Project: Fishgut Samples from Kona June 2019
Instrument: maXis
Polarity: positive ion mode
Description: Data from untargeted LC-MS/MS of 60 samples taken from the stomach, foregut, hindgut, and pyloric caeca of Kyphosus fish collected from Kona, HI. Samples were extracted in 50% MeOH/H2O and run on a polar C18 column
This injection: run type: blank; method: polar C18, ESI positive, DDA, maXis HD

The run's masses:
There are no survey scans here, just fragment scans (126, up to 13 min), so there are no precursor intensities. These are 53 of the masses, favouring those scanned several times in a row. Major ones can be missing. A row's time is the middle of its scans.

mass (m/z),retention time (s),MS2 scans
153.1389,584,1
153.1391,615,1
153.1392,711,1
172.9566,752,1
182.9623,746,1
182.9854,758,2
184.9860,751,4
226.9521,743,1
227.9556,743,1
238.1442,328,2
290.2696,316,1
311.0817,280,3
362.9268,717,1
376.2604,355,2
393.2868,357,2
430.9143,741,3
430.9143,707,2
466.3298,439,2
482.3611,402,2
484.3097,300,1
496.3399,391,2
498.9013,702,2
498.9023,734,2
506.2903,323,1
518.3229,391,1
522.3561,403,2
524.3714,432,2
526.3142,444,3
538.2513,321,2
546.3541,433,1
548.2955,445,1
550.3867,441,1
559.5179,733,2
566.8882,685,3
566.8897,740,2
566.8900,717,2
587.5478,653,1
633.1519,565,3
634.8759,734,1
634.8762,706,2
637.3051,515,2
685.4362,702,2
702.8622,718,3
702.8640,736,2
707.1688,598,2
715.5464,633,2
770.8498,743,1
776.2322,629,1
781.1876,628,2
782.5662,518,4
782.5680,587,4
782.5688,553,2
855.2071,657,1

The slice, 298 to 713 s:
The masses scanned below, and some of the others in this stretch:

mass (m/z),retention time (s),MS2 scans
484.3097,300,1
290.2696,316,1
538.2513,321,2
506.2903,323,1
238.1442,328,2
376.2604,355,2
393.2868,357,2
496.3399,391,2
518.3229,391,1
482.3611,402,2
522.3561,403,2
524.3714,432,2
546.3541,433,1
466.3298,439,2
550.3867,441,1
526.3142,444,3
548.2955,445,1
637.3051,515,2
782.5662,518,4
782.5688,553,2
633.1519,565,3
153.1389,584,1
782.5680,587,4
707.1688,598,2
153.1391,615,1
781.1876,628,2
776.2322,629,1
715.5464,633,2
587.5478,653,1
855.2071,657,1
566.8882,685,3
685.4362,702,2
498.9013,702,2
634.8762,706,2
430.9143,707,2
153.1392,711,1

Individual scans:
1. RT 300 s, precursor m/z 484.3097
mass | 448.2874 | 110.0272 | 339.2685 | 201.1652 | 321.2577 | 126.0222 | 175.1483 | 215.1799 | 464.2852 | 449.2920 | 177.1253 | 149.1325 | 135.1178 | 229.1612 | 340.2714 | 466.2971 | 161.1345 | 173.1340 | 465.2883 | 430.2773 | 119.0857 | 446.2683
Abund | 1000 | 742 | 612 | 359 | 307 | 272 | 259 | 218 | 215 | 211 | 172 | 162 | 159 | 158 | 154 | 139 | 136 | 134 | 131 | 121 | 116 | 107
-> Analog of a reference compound (CC(CCC(=O)NCC(C)(C)S(=O)(=O)O)C1CCC2C3C(O)CC4CC(O)CCC4(C)C3CCC12C); mass difference -44.0262, -C2H4O. Likely C26H45NO5S, observed as [M+H]+. The link is tentative.
Peak assignments:
  110.0272 C2H8NO2S+
  119.0857 C9H11+
  135.1178 C10H15+
  149.1325 C11H17+
  175.1483 C13H19+
  201.1652 C15H21+
  215.1799 C16H23+
  229.1612 C13H25OS+
  321.2577 C24H33+
  339.2685 C24H35O+
  448.2874 C26H42NO3S+ (loss of 2 H2O)

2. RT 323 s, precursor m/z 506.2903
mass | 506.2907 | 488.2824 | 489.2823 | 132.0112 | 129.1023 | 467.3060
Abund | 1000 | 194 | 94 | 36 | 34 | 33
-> Tentatively Pyrrospirone A, CC1=CC2C(O)CC34CC(O)(Cc5ccc(cc5)OC5C(C2C3=O)C1C1(C)CC(C)CC(C)C51)N=C4O (C31H39NO5, [M+H]+).

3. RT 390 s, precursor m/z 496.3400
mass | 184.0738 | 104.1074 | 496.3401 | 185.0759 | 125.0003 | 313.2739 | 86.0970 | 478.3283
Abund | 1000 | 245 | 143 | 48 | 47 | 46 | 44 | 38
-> [M+H]+ of LPC 16:0, C24H50NO7P (rule-based lipid annotation).
Peak assignments:
  86.0970 C5H12N+
  104.1074 C5H14NO+
  125.0003 C2H6O4P+
  184.0738 C5H15NO4P+
  313.2739 C19H37O3+
  496.3401 C24H51NO7P+ precursor

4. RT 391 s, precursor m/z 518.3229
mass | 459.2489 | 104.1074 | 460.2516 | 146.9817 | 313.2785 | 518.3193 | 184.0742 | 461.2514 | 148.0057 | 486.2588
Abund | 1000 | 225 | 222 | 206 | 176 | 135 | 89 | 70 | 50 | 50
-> Elutes with scan 3, and the two masses fit one molecule, C24H50NO7P, as [M+H]+ there and [M+Na]+ here. Lipid LPC 16:0 (C24H50NO7P, [M+Na]+); chains and positions are not fixed.
Peak assignments:
  104.1074 C5H14NO+
  146.9817 C2H5NaO4P+
  313.2785 C22H35N+•
  459.2489 C21H41NaO7P+ (loss of C3H9N)
  518.3193 C24H50NNaO7P+ precursor

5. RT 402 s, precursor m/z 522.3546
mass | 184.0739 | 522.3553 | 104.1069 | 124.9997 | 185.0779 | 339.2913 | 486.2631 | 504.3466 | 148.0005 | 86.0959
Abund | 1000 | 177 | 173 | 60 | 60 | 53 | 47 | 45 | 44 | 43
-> lysophosphatidylcholine; LPC 18:1; C26H52NO7P; [M+H]+. The chain is known only by its carbons and double bonds.
Peak assignments:
  86.0959 C5H12N+
  104.1069 C5H14NO+
  124.9997 C2H6O4P+
  184.0739 C5H15NO4P+
  339.2913 C21H39O3+
  504.3466 C26H51NO6P+ (loss of H2O)
  522.3553 C26H53NO7P+ precursor

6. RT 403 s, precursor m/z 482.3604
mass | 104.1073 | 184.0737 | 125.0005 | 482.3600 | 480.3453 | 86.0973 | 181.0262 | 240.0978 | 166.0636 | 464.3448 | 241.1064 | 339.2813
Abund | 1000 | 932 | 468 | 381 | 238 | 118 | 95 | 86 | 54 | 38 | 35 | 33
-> LPC O-16:0, C24H52NO6P, [M+H]+ (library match). The spectrum gives chain length, not branching or attachment site. Class: ether lysophosphatidylcholine.
Peak assignments:
  86.0973 C5H12N+
  104.1073 C5H14NO+
  125.0005 C2H6O4P+
  166.0636 C5H13NO3P+
  184.0737 C5H15NO4P+
  482.3600 C24H53NO6P+ precursor

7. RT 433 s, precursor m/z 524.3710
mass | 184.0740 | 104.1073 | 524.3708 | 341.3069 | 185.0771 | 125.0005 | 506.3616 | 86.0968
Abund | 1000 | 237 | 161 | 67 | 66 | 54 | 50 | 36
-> lysophosphatidylcholine; LPC 18:0; C26H54NO7P; [M+H]+.
Peak assignments:
  104.1073 C5H14NO+
  125.0005 C2H6O4P+
  184.0740 C5H15NO4P+
  341.3069 C21H41O3+
  506.3616 C26H53NO6P+ (loss of H2O)
  524.3708 C26H55NO7P+ precursor

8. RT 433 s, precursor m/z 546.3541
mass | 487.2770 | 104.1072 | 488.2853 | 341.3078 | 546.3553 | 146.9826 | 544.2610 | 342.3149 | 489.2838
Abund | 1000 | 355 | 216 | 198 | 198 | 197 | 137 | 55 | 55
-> Comes out with scan 7, and together they fit one molecule, C26H54NO7P, as [M+H]+ there and [M+Na]+ here. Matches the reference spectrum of LPC 18:0: C26H54NO7P, ion [M+Na]+. Branching and the place of the chain on the backbone are not determined. Belongs to lysophosphatidylcholine.
Peak assignments:
  104.1072 C5H14NO+
  146.9826 C2H5NaO4P+
  546.3553 C26H54NNaO7P+ precursor

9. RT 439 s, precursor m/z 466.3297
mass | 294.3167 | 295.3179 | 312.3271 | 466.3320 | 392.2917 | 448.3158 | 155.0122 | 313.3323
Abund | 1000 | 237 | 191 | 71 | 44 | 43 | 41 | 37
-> Ion C23H49NO6P+, likely [M+H]+ of C23H48NO6P; structure open. Likely class: Glycerophospholipids.
Peak assignments:
  294.3167 C20H40N+
  312.3271 C20H42NO+
  392.2917 C20H43NO4P+ (loss of C3H6O2)
  466.3320 C23H49NO6P+ precursor
Possible structures for C23H48NO6P [M+H]+ (probability):
  CCCCCCCCC=CCCCCCCCCNCCOP(=O)(O)OCC(O)CO (in silico): 0.09
  something else: 0.91

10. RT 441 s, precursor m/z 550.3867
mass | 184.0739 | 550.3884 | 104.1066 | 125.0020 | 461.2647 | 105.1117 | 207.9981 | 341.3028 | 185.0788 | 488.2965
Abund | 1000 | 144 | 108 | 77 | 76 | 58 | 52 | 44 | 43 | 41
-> lysophosphatidylcholine; LPC 20:1; C28H56NO7P; [M+H]+. Double-bond position and branching are not determined.
Peak assignments:
  104.1066 C5H14NO+
  184.0739 C5H15NO4P+
  550.3884 C28H57NO7P+ precursor

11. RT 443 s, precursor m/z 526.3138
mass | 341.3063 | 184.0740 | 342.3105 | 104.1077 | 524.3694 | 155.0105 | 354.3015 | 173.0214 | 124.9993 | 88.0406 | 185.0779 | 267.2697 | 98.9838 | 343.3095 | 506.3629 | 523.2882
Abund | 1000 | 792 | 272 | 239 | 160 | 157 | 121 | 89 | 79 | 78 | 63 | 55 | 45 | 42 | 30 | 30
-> A weak lead: LPS 18:0, C24H48NO9P, [M+H]+.
Peak assignments:
  98.9838 H4O4P+
  104.1077 C5H14NO+
  124.9993 C2H6O4P+
  155.0105 C3H8O5P+
  173.0214 C3H10O6P+
  184.0740 C5H15NO4P+
  267.2697 C18H35O+
  341.3063 C21H41O3+
  354.3015 C21H40NO3+

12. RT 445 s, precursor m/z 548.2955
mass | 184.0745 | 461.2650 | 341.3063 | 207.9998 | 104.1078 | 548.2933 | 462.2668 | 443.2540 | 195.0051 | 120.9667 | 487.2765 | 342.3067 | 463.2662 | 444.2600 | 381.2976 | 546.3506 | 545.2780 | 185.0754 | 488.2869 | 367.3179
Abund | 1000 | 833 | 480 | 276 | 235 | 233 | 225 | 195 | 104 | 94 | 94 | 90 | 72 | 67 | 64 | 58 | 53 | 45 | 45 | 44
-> Appears at about the same time as scan 11, and the two masses fit one molecule, C24H48NO9P, as [M+H]+ there and [M+Na]+ here. So this ion is probably C24H48NNaO9P+.
Peak assignments:
  104.1078 C5H14NO+
  341.3063 C21H41O3+
  367.3179 C21H44NaO3+
  381.2976 C21H42NaO4+
  548.2933 C24H48NNaO9P+ precursor

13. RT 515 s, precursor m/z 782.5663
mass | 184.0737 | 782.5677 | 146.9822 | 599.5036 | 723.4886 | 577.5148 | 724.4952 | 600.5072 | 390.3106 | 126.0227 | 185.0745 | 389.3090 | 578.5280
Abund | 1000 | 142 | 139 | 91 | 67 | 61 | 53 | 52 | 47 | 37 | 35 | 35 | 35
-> Composition C42H82NNaO8P+; not identified further. Likely class: Glycerophospholipids.
Peak assignments:
  146.9822 C2H5NaO4P+
  600.5072 C33H72NNaO4P+
  782.5677 C42H82NNaO8P+ precursor

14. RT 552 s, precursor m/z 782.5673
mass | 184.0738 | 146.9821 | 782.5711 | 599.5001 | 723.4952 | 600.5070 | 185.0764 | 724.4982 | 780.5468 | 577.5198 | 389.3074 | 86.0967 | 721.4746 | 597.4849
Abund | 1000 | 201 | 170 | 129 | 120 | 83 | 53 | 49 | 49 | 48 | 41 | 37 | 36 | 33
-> Composition C42H82NNaO8P+; not identified further.
Peak assignments:
  146.9821 C2H5NaO4P+
  389.3074 C25H41O3+
  599.5001 C37H68NaO4+
  600.5070 C33H72NNaO4P+
  723.4952 C39H73NaO8P+ (loss of C3H9N)
  782.5711 C42H82NNaO8P+ precursor

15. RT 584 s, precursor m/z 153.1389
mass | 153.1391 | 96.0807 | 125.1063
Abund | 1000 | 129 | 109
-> Composition C9H17N2+; not identified further. Likely class: Azepanes.
Peak assignments:
  96.0807 C6H10N+ (loss of C3H7N)
  153.1391 C9H17N2+ precursor

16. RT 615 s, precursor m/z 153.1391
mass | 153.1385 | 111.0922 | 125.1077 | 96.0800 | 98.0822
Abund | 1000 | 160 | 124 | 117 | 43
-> Composition C9H17N2+; not identified further. Likely class: Azepanes.
Peak assignments:
  96.0800 C6H10N+ (loss of C3H7N)
  111.0922 C6H11N2+ (loss of C3H6)
  125.1077 C7H13N2+ (loss of C2H4)
  153.1385 C9H17N2+ precursor

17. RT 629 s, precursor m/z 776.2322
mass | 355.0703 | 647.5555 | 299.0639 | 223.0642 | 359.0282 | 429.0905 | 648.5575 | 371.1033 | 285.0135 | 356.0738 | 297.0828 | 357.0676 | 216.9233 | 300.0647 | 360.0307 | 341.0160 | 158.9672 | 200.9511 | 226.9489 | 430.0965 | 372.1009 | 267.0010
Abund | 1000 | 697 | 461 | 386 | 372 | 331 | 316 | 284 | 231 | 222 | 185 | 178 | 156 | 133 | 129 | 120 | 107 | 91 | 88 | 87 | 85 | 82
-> Reads as siloxane background ion.

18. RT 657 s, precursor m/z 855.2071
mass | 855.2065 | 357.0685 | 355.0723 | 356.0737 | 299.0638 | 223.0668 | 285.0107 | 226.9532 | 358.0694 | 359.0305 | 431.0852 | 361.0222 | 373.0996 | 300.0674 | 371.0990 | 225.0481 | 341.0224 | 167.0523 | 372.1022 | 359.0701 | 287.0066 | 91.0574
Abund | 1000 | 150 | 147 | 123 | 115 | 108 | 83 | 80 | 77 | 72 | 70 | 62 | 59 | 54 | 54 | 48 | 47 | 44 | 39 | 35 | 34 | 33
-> Reads as siloxane background ion. A better scan would help confirm this.

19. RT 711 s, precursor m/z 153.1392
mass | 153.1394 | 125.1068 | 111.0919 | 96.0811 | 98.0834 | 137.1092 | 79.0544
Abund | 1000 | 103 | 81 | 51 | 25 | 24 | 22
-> Composition C9H17N2+; not identified further. Likely class: Azepanes.
Peak assignments:
  79.0544 C6H7+ (loss of C3H10N2)
  96.0811 C6H10N+ (loss of C3H7N)
  111.0919 C6H11N2+ (loss of C3H6)
  125.1068 C7H13N2+ (loss of C2H4)
  153.1394 C9H17N2+ precursor

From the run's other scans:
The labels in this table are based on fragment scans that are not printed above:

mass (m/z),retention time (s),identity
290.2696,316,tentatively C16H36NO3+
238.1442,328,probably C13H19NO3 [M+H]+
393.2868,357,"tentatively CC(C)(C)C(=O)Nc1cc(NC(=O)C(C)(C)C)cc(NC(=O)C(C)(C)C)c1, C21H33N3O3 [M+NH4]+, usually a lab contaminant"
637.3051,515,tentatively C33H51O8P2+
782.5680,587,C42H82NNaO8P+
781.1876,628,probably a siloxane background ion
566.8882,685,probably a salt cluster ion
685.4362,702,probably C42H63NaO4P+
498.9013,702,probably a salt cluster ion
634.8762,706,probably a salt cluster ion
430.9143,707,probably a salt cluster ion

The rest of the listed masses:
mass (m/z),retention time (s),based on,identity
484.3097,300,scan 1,probably C26H45NO5S [M+H]+
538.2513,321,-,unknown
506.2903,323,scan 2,"tentatively Pyrrospirone A, C31H39NO5 [M+H]+"
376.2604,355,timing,"probably [M+H]+ of the molecule that gives 393.2868 (C21H33N3O3), usually a lab contaminant"
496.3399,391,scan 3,"LPC 16:0, C24H50NO7P [M+H]+"
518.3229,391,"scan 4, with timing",probably [M+Na]+ of the molecule that gives 496.3399 (LPC 16:0)
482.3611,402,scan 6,"putatively LPC O-16:0, C24H52NO6P [M+H]+"
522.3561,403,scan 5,"LPC 18:1, C26H52NO7P [M+H]+"
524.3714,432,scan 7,"LPC 18:0, C26H54NO7P [M+H]+"
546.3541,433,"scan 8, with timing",probably [M+Na]+ of the molecule that gives 524.3714 (LPC 18:0)
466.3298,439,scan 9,probably C23H48NO6P [M+H]+
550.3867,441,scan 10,"LPC 20:1, C28H56NO7P [M+H]+"
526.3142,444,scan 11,"tentatively LPS 18:0, C24H48NO9P [M+H]+"
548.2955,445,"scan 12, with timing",probably [M+Na]+ of the molecule that gives 526.3142 (tentatively LPS 18:0)
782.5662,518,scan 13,C42H82NNaO8P+
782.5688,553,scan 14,C42H82NNaO8P+
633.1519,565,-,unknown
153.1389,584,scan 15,C9H17N2+
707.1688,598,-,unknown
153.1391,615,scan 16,C9H17N2+
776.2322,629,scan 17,probably a siloxane background ion
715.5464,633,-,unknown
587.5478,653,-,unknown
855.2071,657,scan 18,probably a siloxane background ion
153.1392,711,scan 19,C9H17N2+

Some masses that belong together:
- At 357 s, 2 masses probably come from one molecule, tentatively CC(C)(C)C(=O)Nc1cc(NC(=O)C(C)(C)C)cc(NC(=O)C(C)(C)C)c1 (C21H33N3O3), usually a lab contaminant: 393.2868 [M+NH4]+ and 376.2604 [M+H]+.
- At 391 s, 2 masses probably come from one molecule, LPC 16:0 (C24H50NO7P): 496.3399 [M+H]+ and 518.3229 [M+Na]+.
- At 432 s, 2 masses probably come from one molecule, LPC 18:0 (C26H54NO7P): 524.3714 [M+H]+ and 546.3541 [M+Na]+.
- At 444 s, 2 masses probably come from one molecule, tentatively LPS 18:0 (C24H48NO9P): 526.3142 [M+H]+ and 548.2955 [M+Na]+.